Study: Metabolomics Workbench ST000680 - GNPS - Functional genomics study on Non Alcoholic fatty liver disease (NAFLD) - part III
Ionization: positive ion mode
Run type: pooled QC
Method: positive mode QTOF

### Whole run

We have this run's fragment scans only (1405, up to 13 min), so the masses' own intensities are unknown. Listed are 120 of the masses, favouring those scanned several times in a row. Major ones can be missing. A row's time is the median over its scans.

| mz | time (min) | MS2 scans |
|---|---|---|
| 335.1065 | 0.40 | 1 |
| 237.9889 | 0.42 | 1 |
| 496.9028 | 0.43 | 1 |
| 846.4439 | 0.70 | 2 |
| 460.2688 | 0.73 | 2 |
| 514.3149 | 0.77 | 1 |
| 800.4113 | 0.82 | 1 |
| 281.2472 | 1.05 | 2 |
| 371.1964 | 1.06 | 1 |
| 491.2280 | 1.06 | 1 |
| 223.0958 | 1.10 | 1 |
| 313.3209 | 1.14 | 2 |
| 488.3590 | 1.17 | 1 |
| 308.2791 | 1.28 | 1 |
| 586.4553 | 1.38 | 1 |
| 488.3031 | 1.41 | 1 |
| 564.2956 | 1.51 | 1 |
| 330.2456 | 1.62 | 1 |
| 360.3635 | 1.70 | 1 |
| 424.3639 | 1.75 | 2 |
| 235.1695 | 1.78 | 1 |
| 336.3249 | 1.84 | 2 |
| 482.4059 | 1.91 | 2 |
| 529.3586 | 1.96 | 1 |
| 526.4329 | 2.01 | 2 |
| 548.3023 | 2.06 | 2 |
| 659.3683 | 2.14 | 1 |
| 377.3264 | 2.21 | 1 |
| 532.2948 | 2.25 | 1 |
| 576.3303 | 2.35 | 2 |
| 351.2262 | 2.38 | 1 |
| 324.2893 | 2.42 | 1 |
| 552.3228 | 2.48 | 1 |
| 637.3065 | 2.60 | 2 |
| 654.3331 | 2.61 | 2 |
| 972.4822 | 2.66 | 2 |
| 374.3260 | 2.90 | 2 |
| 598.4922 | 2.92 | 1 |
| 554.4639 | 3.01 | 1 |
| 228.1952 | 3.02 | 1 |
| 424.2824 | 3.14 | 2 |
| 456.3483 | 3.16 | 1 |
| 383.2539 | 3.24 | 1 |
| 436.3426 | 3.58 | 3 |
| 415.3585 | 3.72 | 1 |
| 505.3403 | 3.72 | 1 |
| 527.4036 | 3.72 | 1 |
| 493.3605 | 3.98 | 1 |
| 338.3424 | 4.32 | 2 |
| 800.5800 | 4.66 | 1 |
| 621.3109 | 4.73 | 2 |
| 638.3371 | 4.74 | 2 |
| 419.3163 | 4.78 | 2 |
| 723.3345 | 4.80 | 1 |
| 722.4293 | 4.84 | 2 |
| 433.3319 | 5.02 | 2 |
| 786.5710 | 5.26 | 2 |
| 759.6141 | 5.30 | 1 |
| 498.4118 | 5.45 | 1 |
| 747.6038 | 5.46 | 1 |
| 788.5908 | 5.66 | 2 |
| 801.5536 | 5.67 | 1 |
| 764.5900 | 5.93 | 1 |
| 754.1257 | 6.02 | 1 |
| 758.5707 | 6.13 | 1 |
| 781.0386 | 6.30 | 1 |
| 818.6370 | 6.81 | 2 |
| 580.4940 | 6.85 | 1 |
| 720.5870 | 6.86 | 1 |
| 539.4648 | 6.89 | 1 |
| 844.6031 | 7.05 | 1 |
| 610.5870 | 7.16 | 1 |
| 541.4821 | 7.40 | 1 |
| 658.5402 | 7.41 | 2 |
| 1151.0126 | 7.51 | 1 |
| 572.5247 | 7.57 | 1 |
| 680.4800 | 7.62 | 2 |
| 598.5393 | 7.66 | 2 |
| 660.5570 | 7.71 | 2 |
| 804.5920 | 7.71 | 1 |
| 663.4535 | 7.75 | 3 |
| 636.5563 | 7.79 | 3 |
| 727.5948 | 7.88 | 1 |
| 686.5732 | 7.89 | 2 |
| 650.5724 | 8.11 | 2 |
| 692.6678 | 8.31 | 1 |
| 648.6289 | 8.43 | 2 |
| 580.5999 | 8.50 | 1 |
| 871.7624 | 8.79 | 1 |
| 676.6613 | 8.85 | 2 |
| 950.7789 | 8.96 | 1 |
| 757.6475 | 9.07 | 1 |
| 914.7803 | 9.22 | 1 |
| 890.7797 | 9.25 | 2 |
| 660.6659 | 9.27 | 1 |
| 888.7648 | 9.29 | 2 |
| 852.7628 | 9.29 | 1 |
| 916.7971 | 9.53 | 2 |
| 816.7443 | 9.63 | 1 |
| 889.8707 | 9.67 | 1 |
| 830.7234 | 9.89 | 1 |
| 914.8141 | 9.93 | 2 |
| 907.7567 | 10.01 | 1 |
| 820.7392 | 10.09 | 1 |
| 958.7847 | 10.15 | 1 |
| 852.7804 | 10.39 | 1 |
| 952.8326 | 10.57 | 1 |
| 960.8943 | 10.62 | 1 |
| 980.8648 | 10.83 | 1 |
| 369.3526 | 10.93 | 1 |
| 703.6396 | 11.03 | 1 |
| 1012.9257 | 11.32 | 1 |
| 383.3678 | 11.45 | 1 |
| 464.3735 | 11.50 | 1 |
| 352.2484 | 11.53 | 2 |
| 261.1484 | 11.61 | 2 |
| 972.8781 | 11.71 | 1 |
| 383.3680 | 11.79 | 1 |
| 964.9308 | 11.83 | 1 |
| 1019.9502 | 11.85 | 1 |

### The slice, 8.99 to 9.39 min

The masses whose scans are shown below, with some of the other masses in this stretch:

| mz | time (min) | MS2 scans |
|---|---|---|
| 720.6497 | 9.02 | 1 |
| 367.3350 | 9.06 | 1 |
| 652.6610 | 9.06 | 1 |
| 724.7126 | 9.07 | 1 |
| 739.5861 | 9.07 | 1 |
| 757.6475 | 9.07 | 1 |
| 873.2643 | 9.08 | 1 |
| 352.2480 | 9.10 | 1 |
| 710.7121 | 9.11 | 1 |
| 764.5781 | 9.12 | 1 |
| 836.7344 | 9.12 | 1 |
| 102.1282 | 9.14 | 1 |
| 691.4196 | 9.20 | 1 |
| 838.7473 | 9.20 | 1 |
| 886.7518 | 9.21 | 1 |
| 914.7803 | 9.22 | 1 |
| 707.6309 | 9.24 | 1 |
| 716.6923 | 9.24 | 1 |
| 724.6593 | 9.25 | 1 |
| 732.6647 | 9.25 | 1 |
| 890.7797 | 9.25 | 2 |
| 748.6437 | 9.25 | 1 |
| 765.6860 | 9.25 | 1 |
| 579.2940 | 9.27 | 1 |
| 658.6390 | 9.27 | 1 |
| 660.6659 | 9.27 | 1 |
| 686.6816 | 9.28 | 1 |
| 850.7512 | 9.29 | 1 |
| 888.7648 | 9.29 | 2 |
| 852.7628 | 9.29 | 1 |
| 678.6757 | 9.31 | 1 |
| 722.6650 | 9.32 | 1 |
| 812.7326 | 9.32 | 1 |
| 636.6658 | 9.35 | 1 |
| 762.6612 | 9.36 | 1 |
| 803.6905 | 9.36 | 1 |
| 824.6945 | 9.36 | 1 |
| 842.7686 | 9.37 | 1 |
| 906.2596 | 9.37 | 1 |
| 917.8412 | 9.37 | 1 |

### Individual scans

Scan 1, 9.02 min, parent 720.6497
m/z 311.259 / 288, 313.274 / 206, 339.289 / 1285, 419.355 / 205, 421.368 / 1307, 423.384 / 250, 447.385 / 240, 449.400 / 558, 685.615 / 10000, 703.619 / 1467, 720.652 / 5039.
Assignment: Best ion formula, uncertain: C45H86NO5+.
Peaks: m/z 339.289 C21H39O3+; m/z 421.368 C27H49O3+; m/z 449.400 C29H53O3+; m/z 685.615 C45H81O4+ (H2O + NH3 lost); m/z 720.652 C45H86NO5+ (precursor)

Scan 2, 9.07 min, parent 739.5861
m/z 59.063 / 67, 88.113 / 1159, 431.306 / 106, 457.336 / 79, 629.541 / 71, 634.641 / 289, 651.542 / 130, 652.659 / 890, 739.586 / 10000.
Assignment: The ion is C45H80NaO6+. Another ion of the same compound would help confirm this.

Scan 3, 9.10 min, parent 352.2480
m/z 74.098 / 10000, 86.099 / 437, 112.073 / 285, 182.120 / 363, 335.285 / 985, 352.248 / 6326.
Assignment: The ion is C20H34NO4+. This scan alone may not settle the call.

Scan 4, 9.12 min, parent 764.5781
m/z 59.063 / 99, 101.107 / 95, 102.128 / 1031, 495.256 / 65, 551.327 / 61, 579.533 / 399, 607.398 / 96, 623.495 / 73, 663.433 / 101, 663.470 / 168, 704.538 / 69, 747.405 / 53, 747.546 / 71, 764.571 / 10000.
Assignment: Fragments with one fitting formula: 102.128 C6H16N+, 101.107 C5H13N2+. No confident formula. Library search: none.

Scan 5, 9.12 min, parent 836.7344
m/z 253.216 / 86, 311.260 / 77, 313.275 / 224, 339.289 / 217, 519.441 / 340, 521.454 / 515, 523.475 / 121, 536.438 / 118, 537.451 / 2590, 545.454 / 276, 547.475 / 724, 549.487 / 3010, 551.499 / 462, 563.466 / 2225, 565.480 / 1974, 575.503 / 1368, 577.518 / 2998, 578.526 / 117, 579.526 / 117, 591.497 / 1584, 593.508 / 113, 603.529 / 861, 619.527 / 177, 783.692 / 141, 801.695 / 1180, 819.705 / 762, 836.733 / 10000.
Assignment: C51H98NO7+; most likely C51H94O7 as [M+NH4]+. No structure assigned. Estimated probability 0.94.
Peaks: m/z 313.275 C19H37O3+; m/z 339.289 C21H39O3+; m/z 519.441 C33H59O4+; m/z 521.454 C33H61O4+; m/z 523.475 C33H63O4+; m/z 537.451 C33H61O5+; m/z 547.475 C35H63O4+; m/z 549.487 C35H65O4+; m/z 563.466 C35H63O5+; m/z 565.480 C35H65O5+; m/z 575.503 C37H67O4+; m/z 577.518 C37H69O4+; m/z 591.497 C37H67O5+; m/z 619.527 C39H71O5+; m/z 801.695 C51H93O6+ (H2O + NH3 lost); m/z 819.705 C51H95O7+ (NH3 lost); m/z 836.733 C51H98NO7+ (precursor)

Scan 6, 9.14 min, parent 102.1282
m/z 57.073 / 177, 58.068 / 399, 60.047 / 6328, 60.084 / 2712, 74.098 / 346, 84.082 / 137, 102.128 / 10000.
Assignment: Best ion formula, uncertain: C6H16N+.

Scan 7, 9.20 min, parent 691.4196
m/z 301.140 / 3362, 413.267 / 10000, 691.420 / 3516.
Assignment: Best ion formula, uncertain: C40H60NaO8+. This scan alone may not settle the call. Estimated probability 0.78.
Peaks: m/z 301.140 C16H22NaO4+; m/z 691.420 C40H60NaO8+ (precursor)

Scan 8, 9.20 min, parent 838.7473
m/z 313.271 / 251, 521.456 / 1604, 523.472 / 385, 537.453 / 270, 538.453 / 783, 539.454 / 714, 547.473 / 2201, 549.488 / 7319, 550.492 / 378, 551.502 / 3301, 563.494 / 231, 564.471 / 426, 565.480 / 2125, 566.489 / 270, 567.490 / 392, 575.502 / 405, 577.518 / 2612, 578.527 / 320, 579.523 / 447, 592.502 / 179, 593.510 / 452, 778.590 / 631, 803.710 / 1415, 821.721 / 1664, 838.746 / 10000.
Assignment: C51H100NO7+; most likely C51H96O7 as [M+NH4]+. No structure assigned. Estimated probability 0.92. Likely class: Glycerolipids.
Peaks: m/z 521.456 C33H61O4+; m/z 523.472 C33H63O4+; m/z 549.488 C35H65O4+; m/z 551.502 C35H67O4+; m/z 565.480 C35H65O5+; m/z 577.518 C37H69O4+; m/z 803.710 C51H95O6+ (H2O + NH3 lost); m/z 821.721 C51H97O7+ (NH3 lost); m/z 838.746 C51H100NO7+ (precursor)

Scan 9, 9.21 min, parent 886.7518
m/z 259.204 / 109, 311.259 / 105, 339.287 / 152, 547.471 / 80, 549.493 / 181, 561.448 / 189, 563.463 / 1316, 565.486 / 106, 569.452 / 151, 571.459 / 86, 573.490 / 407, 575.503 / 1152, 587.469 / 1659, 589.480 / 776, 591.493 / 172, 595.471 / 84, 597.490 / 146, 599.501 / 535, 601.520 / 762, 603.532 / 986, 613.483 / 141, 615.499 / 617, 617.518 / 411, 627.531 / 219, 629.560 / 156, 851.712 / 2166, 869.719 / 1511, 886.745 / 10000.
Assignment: Best ion formula, uncertain: C55H100NO7+.
Peaks: m/z 311.259 C19H35O3+; m/z 573.490 C37H65O4+; m/z 575.503 C37H67O4+; m/z 587.469 C37H63O5+; m/z 589.480 C37H65O5+; m/z 597.490 C39H65O4+; m/z 599.501 C39H67O4+; m/z 601.520 C39H69O4+; m/z 603.532 C39H71O4+; m/z 613.483 C39H65O5+; m/z 615.499 C39H67O5+; m/z 851.712 C55H95O6+ (H2O + NH3 lost); m/z 869.719 C55H97O7+ (NH3 lost); m/z 886.745 C55H100NO7+ (precursor)

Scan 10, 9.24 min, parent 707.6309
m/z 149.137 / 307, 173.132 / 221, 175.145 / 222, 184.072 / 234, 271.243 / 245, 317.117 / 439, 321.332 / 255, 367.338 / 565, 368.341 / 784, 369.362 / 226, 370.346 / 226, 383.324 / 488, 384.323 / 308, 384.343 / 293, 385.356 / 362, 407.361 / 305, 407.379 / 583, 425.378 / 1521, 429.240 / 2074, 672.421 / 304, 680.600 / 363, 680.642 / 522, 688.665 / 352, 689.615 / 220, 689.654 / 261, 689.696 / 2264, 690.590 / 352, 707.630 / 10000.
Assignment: Best ion formula, uncertain: C48H83O3+. This scan alone may not settle the call.

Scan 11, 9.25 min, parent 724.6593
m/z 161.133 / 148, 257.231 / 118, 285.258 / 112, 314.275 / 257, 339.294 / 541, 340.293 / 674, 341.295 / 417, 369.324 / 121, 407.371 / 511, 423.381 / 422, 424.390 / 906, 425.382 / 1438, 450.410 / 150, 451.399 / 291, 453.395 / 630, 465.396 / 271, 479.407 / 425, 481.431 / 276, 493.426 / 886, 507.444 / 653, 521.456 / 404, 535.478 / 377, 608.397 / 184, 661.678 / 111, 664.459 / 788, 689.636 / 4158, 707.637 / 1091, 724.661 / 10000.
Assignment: Best ion formula, uncertain: C48H86NO3+. This scan alone may not settle the call.

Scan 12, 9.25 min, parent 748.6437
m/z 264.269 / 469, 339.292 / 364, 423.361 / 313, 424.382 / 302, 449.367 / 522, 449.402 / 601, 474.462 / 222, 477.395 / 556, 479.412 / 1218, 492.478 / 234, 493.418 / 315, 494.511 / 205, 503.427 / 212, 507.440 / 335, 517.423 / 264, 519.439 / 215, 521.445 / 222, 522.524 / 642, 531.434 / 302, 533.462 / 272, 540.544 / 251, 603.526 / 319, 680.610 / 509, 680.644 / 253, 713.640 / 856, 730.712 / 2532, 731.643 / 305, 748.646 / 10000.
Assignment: Best ion formula, uncertain: C46H86NO6+.

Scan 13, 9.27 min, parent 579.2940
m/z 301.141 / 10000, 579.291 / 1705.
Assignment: Best ion formula, uncertain: C32H44NaO8+. Estimated probability 0.82.
Peaks: m/z 301.141 C16H22NaO4+; m/z 579.291 C32H44NaO8+ (precursor)

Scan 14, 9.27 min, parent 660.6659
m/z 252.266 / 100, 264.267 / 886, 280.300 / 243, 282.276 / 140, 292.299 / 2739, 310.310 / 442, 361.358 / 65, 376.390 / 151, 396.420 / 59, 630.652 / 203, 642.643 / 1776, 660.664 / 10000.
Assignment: The ion is C44H86NO2+. Estimated probability 0.98. Likely class: Sphingolipids. This scan alone may not settle the call.
Peaks: m/z 280.300 C19H38N+; m/z 292.299 C20H38N+; m/z 310.310 C20H40NO+; m/z 630.652 C43H84NO+ (CH2O lost); m/z 660.664 C44H86NO2+ (precursor)

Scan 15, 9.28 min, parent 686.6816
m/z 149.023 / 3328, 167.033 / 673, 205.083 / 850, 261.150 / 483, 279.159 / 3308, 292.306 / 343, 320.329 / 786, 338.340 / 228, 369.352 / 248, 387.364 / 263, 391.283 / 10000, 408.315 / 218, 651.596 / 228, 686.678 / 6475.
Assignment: Best ion formula, uncertain: C46H88NO2+. Another ion of the same compound would help confirm this. Some main peaks are unassigned, so the spectrum may be mixed.

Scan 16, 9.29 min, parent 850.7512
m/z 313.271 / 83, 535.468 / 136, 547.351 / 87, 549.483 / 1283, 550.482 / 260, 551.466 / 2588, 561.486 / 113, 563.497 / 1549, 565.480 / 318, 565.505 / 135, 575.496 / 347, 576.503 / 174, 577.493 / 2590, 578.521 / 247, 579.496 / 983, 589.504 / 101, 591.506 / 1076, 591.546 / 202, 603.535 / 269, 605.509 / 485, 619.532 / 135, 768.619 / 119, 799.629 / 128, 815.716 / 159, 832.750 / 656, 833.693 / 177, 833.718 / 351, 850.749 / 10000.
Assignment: Best ion formula, uncertain: C52H100NO7+. Estimated probability 0.86. Likely class: Glycerolipids.
Peaks: m/z 550.482 C34H64NO4+; m/z 551.466 C34H63O5+; m/z 561.486 C36H65O4+; m/z 565.480 C35H65O5+; m/z 579.496 C36H67O5+; m/z 603.535 C39H71O4+; m/z 619.532 C39H71O5+; m/z 815.716 C52H95O6+ (H2O + NH3 lost); m/z 833.718 C52H97O7+ (NH3 lost); m/z 850.749 C52H100NO7+ (precursor)

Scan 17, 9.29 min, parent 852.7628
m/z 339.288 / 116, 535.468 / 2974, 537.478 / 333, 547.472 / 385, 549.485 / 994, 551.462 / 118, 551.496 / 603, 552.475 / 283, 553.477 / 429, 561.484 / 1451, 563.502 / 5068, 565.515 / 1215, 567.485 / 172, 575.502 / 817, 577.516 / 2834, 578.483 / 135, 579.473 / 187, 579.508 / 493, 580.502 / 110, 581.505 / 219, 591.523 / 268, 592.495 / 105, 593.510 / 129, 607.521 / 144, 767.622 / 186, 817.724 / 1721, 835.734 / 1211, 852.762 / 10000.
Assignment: Precursor loses NH3 to 835.734, H2O + NH3 to 817.724. No confident formula. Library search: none.

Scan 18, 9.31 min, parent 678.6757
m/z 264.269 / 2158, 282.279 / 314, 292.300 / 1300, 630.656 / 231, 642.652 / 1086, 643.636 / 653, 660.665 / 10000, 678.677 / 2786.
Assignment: Tentatively the lipid Cer 44:1;O2 (C44H87NO3, [M+H]+). Estimated probability 0.67.
Peaks: m/z 264.269 C18H34N+; m/z 292.300 C20H38N+; m/z 642.652 C44H84NO+ (2 H2O lost); m/z 643.636 C44H83O2+ (H2O + NH3 lost); m/z 660.665 C44H86NO2+ (H2O lost); m/z 678.677 C44H88NO3+ (precursor)

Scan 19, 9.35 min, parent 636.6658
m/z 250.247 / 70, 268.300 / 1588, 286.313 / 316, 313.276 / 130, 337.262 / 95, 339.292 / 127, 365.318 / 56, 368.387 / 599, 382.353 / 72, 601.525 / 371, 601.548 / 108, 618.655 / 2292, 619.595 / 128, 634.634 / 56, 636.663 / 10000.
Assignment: Tentatively N-[(2S,3R)-3-hydroxyoctadecan-2-yl]tetracosanamide, CCCCCCCCCCCCCCCCCCCCCCCC(=O)NC(C)C(O)CCCCCCCCCCCCCCC or a related isomer (C42H85NO2, [M+H]+). Estimated probability 0.52.
Peaks: m/z 268.300 C18H38N+; m/z 368.387 C24H50NO+; m/z 618.655 C42H84NO+ (H2O lost); m/z 636.663 C42H86NO2+ (precursor)

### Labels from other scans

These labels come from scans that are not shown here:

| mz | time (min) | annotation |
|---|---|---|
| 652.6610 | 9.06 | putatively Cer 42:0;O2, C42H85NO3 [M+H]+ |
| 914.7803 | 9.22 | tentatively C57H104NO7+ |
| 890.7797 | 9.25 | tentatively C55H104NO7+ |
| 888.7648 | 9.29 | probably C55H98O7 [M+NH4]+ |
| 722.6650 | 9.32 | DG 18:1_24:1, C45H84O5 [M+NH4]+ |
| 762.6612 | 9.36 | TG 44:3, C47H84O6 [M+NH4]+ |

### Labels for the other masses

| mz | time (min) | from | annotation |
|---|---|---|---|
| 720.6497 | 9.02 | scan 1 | tentatively C45H86NO5+ |
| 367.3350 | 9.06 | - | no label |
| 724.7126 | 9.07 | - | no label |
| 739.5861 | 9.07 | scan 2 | probably C45H80NaO6+ |
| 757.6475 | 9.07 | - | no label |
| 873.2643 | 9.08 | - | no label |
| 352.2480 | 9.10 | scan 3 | probably C20H34NO4+ |
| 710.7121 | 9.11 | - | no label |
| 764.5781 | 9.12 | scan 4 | no label |
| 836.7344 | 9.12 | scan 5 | probably C51H94O7 [M+NH4]+ |
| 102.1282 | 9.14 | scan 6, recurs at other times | tentatively C6H16N+ (perhaps background, or a peak's tail) |
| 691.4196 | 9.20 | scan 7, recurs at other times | tentatively C40H60NaO8+ (perhaps background, or a peak's tail) |
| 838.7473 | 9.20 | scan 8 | probably C51H96O7 [M+NH4]+ |
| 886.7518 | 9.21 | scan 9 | tentatively C55H100NO7+ |
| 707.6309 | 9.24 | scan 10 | tentatively C48H83O3+ |
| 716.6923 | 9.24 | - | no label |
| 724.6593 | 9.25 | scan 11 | tentatively C48H86NO3+ |
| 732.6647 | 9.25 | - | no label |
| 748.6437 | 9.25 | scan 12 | tentatively C46H86NO6+ |
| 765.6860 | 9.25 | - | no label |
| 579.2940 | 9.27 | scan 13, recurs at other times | tentatively C32H44NaO8+ (perhaps background, or a peak's tail) |
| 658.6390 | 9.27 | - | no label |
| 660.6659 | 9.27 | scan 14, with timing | probably [M+H-H2O]+ of the molecule that gives 678.6757 (tentatively Cer 44:1;O2) |
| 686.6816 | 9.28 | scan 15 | tentatively C46H88NO2+ (the spectrum may be mixed) |
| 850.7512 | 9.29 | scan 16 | tentatively C52H100NO7+ |
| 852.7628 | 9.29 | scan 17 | no label |
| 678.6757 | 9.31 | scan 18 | tentatively Cer 44:1;O2, C44H87NO3 [M+H]+ |
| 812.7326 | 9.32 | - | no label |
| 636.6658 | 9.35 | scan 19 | tentatively N-[(2S,3R)-3-hydroxyoctadecan-2-yl]tetracosanamide or an isomer, C42H85NO2 [M+H]+ |
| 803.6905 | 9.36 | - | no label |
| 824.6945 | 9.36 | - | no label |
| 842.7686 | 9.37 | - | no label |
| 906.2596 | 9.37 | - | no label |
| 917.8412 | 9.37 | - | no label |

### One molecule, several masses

- At 9.31 min, 2 masses probably come from one molecule, tentatively Cer 44:1;O2 (C44H87NO3): 678.6757 [M+H]+ and 660.6659 [M+H-H2O]+.